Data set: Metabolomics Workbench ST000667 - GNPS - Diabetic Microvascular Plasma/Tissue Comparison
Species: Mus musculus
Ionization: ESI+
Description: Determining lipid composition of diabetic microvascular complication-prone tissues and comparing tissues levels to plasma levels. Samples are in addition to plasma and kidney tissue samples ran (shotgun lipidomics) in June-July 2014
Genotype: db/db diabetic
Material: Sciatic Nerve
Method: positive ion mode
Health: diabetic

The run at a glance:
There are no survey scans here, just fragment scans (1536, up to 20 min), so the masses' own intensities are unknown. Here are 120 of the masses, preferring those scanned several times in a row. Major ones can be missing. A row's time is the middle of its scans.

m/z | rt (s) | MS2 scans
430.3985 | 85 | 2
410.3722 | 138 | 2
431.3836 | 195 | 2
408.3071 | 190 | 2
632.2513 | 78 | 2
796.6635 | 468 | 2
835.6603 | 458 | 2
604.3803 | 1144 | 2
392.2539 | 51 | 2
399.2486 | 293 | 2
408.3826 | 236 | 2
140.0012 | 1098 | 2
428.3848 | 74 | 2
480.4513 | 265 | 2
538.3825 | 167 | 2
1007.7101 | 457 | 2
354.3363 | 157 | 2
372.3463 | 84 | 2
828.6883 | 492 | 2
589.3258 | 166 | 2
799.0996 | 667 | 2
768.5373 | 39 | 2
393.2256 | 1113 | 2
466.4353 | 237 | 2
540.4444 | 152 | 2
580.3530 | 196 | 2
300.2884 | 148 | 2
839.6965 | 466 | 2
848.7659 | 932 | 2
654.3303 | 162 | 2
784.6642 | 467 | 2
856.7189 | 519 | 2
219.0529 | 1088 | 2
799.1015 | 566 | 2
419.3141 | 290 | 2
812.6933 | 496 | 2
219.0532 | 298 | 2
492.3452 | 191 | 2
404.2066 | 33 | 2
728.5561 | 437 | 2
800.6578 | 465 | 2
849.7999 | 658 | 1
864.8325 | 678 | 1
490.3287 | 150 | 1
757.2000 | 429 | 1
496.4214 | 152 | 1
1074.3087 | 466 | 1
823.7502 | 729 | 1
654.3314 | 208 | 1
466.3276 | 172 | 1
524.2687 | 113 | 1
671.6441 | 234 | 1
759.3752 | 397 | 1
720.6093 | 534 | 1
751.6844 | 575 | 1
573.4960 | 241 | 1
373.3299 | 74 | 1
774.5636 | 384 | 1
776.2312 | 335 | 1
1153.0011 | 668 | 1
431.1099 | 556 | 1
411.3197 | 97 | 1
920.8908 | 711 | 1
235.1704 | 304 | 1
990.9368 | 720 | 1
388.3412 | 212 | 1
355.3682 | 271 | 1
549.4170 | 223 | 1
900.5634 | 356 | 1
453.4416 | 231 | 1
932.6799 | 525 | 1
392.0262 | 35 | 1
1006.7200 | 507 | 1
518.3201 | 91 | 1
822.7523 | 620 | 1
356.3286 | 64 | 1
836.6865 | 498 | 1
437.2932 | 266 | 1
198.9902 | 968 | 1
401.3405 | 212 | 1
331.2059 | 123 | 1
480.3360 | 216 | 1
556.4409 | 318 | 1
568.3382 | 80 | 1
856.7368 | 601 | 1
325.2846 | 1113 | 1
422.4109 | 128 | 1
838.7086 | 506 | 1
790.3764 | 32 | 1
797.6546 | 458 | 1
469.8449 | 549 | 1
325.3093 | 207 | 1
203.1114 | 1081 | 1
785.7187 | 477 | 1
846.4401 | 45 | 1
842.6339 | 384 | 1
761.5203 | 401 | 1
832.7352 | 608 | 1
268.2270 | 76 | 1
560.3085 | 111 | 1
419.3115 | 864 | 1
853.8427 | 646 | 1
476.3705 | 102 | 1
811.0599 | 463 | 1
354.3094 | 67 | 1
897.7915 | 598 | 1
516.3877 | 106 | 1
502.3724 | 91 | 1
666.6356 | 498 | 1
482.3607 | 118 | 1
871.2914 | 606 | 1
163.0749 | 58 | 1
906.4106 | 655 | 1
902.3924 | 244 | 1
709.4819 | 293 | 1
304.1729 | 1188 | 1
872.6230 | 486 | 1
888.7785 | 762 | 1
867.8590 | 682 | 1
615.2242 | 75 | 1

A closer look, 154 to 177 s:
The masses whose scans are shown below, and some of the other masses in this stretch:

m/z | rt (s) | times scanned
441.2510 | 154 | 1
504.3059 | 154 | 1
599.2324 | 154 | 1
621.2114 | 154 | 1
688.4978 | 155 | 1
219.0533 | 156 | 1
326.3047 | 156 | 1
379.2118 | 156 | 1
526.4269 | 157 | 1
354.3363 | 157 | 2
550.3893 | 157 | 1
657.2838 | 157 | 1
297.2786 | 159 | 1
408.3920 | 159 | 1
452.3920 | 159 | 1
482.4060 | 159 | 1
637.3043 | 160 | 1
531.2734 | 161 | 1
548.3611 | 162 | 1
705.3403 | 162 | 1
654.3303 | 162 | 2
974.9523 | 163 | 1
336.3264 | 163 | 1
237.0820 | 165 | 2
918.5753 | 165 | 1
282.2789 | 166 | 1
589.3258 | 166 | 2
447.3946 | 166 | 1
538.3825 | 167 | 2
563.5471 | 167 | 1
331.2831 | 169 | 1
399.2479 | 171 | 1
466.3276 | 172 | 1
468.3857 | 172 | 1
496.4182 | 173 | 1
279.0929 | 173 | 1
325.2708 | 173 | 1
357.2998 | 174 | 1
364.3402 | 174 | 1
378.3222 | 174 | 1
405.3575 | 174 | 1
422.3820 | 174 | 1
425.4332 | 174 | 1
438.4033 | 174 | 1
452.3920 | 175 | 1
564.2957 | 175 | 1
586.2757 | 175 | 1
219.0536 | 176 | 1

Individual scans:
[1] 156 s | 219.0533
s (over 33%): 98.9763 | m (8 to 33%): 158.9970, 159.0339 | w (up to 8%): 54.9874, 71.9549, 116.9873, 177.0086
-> Likely metal adduct ion.

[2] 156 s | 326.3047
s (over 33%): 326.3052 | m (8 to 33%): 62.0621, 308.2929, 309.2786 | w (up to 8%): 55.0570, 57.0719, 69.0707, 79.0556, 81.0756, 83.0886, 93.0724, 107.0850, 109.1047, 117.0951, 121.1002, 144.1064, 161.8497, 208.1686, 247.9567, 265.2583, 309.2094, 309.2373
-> The ion is C20H40NO2+. This scan alone may not settle the call.

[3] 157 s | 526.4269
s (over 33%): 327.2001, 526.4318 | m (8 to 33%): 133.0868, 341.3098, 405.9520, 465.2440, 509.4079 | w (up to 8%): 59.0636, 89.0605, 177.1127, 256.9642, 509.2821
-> C27H60NO8+; most likely C27H56O8 as [M+NH4]+. No structure assigned. Likely class: Organooxygen compounds.
Peak assignments: 526.4318 precursor | 509.4079 C27H57O8+ loss of NH3 | 327.2001 C14H31O8+

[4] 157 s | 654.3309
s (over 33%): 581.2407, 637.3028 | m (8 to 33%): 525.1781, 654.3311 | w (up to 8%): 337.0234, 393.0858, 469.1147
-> Tentatively CC(C)(C)c1ccc(OP2(=O)OCC3(CO2)COP(=O)(Oc2ccc(C(C)(C)C)cc2C(C)(C)C)OC3)c(C(C)(C)C)c1 (C33H50O8P2, [M+NH4]+).
Peak assignments: 654.3311 precursor | 637.3028 C33H51O8P2+ loss of NH3 | 581.2407 C29H43O8P2+ loss of C4H11N | 525.1781 C25H35O8P2+
Structure candidates for C33H50O8P2 [M+NH4]+, most likely first: CC(C)(C)c1ccc(OP2(=O)OCC3(CO2)COP(=O)(Oc2ccc(C(C)(C)C)cc2C(C)(C)C)OC3)c(C(C)(C)C)c1, p=50% | none of these, p=50%

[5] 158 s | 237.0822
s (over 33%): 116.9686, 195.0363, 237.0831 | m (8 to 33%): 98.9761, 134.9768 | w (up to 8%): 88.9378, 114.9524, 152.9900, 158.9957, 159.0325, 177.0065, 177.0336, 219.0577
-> Likely inorganic or metal-containing ion.

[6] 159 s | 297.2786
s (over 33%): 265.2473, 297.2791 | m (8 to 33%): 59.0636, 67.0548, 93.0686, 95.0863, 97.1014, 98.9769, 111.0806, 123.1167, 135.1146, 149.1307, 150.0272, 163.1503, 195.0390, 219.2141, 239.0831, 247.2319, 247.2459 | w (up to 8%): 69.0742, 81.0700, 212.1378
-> Best ion formula, uncertain: C19H37O2+. Some main peaks are unassigned, so the spectrum may be mixed.

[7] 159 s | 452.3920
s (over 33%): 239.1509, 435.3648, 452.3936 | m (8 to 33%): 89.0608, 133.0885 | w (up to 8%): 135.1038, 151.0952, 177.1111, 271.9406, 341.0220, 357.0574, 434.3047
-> The ion is C24H54NO6+. This scan alone may not settle the call.

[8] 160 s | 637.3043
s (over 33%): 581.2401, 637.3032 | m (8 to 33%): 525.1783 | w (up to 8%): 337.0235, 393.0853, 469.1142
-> Appears at about the same time as scan 4, and the two masses fit one molecule, C33H50O8P2, as [M+NH4]+ there and [M+H]+ here. The ion is then C33H51O8P2+.
Peak assignments: 637.3032 precursor | 581.2401 C29H43O8P2+ loss of C4H8 | 525.1783 C25H35O8P2+ | 393.0853 C15H23O8P2+ | 337.0235 C11H15O8P2+

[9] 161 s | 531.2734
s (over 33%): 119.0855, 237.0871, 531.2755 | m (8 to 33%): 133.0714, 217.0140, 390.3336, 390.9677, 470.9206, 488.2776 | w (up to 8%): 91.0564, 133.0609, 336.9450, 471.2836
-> Best ion formula, uncertain: C33H39O6+. This ion alone may not settle the call.

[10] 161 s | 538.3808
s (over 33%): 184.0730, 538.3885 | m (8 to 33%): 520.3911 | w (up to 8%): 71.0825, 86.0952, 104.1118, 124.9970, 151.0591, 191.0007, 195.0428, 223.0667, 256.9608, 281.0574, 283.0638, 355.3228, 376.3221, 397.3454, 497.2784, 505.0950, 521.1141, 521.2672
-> Tentatively the lipid LPC 19:0 (C27H56NO7P, [M+H]+). This scan alone may not settle the call.
Peak assignments: 538.3885 precursor | 376.3221 C24H42NO2+ | 355.3228 C22H43O3+ | 195.0428 C6H12O5P+ | 184.0730 C5H15NO4P+

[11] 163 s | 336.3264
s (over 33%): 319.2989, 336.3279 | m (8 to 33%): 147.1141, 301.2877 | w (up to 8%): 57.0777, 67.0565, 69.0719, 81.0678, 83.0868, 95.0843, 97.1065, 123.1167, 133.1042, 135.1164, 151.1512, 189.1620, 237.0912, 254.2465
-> Best ion formula, uncertain: C22H42NO+. This scan alone may not settle the call.
Peak assignments: 336.3279 precursor | 319.2989 C22H39O+ loss of NH3 | 301.2877 C22H37+ loss of H2O + NH3 | 254.2465 C16H32NO+ loss of C6H10 | 123.1167 C9H15+

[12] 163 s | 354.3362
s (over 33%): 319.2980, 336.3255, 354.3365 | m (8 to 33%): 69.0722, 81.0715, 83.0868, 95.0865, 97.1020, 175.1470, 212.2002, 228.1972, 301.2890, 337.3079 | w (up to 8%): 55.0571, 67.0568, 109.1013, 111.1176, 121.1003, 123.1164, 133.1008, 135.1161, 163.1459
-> The ion is C22H44NO2+.
Peak assignments: 354.3365 precursor | 336.3255 C22H42NO+ loss of H2O | 319.2980 C22H39O+ loss of H2O + NH3 | 301.2890 C22H37+ loss of 2 H2O + NH3 | 228.1972 C13H26NO2+ | 212.2002 C13H26NO+ | 135.1161 C10H15+ | 133.1008 C10H13+ | 123.1164 C9H15+ | 121.1003 C9H13+ | 111.1176 C8H15+ | 109.1013 C8H13+ | 97.1020 C7H13+ | 95.0865 C7H11+

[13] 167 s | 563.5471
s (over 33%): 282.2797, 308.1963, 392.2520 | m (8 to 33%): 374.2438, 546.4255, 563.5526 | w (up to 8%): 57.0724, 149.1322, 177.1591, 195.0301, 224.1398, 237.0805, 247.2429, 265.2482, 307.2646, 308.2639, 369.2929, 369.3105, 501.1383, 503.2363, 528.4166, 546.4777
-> The ion is C36H71N2O2+. This scan alone may not settle the call. Some main peaks are unassigned, so the spectrum may be mixed.

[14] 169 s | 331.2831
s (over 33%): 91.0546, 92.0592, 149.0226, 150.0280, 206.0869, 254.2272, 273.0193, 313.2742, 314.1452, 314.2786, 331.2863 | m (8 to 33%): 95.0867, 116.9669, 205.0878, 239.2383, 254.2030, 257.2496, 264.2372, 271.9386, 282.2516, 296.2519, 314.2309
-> The ion is C19H39O4+.

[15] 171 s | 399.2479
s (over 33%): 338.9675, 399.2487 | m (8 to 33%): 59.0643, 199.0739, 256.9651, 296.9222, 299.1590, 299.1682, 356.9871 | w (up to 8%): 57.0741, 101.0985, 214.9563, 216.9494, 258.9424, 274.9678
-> Best ion formula, uncertain: C18H40O7P+.

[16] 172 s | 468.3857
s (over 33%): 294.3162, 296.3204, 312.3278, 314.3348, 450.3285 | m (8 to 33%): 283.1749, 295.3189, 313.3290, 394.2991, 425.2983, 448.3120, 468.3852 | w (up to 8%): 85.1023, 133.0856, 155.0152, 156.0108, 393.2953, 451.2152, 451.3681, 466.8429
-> Best ion formula, uncertain: C24H54NO7+. This scan alone may not settle the call.

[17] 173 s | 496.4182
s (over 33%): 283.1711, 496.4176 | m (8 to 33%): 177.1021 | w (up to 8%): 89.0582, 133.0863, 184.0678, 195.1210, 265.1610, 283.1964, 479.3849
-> Best ion formula, uncertain: C26H58NO7+. This scan alone may not settle the call.

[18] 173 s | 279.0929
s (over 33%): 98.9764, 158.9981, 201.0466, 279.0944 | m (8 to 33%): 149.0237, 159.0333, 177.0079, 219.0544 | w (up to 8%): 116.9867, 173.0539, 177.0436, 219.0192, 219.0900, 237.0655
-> The ion is C18H16OP+.

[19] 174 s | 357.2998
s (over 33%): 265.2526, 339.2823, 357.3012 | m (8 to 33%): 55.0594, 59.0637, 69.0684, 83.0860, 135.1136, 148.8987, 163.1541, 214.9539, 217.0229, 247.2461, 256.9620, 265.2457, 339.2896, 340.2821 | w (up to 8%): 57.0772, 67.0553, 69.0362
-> C21H41O4+; most likely C21H40O4 as [M+H]+. No structure assigned.

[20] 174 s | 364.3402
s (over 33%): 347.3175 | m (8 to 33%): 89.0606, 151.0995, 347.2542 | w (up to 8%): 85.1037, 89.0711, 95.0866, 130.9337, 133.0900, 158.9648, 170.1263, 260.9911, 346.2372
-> Tentatively 2-[2-(2-tetradecoxyethoxy)ethoxy]ethanol, CCCCCCCCCCCCCCOCCOCCOCCO or a related isomer (C20H42O4, [M+NH4]+). Likely class: Organooxygen compounds.
Peak assignments: 347.3175 C20H43O4+ loss of NH3

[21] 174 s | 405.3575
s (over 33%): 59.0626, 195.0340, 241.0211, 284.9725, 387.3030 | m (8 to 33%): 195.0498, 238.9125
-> Best ion formula, uncertain: C23H49O5+. This ion alone may not settle the call.

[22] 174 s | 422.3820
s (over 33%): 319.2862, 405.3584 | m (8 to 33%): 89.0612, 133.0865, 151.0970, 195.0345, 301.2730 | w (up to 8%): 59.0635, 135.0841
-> C23H52NO5+; most likely C23H48O5 as [M+NH4]+. No structure assigned.
Peak assignments: 405.3584 C23H49O5+ loss of NH3 | 319.2862 C18H39O4+ | 151.0970 C6H15O4+

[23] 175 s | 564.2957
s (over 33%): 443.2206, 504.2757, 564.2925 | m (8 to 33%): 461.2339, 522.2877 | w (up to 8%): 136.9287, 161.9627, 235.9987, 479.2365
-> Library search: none. Ranked ion formulas (unconfirmed): C28H47NNaO7S+ 0.15. Mass differences fit C2H4O2 to 504.2757.

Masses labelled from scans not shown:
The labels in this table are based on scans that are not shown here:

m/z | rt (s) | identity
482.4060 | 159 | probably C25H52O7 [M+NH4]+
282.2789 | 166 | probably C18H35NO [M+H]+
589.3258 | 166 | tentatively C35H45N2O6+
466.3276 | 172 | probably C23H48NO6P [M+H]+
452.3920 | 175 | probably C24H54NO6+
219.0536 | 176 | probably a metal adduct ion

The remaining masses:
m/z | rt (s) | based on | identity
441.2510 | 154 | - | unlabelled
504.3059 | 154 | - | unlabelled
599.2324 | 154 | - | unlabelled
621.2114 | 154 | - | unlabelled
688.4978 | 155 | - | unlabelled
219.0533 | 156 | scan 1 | probably a metal adduct ion
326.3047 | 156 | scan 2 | probably C20H40NO2+
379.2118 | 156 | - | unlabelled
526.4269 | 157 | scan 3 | probably C27H56O8 [M+NH4]+
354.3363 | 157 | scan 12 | C22H44NO2+
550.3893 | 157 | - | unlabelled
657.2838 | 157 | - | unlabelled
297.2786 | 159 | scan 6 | tentatively C19H37O2+ (the spectrum may be mixed)
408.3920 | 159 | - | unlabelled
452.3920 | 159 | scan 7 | probably C24H54NO6+
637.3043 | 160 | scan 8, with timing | probably [M+H]+ of the molecule that gives 654.3303 (C33H50O8P2), usually a lab contaminant
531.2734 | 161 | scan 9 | tentatively C33H39O6+
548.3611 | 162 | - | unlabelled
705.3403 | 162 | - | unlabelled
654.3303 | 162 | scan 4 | tentatively CC(C)(C)c1ccc(OP2(=O)OCC3(CO2)COP(=O)(Oc2ccc(C(C)(C)C)cc2C(C)(C)C)OC3)c(C(C)(C)C)c1, C33H50O8P2 [M+NH4]+, usually a lab contaminant
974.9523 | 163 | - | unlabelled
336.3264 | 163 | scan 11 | tentatively C22H42NO+
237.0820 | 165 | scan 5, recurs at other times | probably an inorganic or metal-containing ion (perhaps background, or a peak's tail)
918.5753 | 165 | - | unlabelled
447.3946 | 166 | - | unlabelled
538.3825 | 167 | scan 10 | tentatively LPC 19:0, C27H56NO7P [M+H]+
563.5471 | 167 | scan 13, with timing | probably [2M+H]+ of the molecule that gives 282.2789 (C18H35NO)
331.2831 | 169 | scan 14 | probably C19H39O4+
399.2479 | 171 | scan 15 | tentatively C18H40O7P+
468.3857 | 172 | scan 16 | tentatively C24H54NO7+
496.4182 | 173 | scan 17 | tentatively C26H58NO7+
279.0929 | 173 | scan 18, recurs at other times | probably C18H16OP+ (perhaps background, or a peak's tail)
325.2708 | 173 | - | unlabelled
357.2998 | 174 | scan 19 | probably C21H40O4 [M+H]+
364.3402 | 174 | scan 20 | tentatively 2-[2-(2-tetradecoxyethoxy)ethoxy]ethanol or an isomer, C20H42O4 [M+NH4]+, usually a lab contaminant
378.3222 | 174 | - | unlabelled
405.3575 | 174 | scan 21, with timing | probably [M+H]+ of the molecule that gives 422.3820 (C23H48O5)
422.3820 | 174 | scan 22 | probably C23H48O5 [M+NH4]+
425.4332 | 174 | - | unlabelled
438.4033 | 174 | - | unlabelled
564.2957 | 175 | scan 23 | unlabelled
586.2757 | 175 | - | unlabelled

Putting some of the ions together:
- At 162 s, 2 masses probably come from one molecule, tentatively CC(C)(C)c1ccc(OP2(=O)OCC3(CO2)COP(=O)(Oc2ccc(C(C)(C)C)cc2C(C)(C)C)OC3)c(C(C)(C)C)c1 (C33H50O8P2), usually a lab contaminant: 654.3303 [M+NH4]+ and 637.3043 [M+H]+.
- At 166 s, 2 masses probably come from one molecule, C18H35NO: 282.2789 [M+H]+ and 563.5471 [2M+H]+.
- At 174 s, 2 masses probably come from one molecule, C23H48O5: 422.3820 [M+NH4]+ and 405.3575 [M+H]+.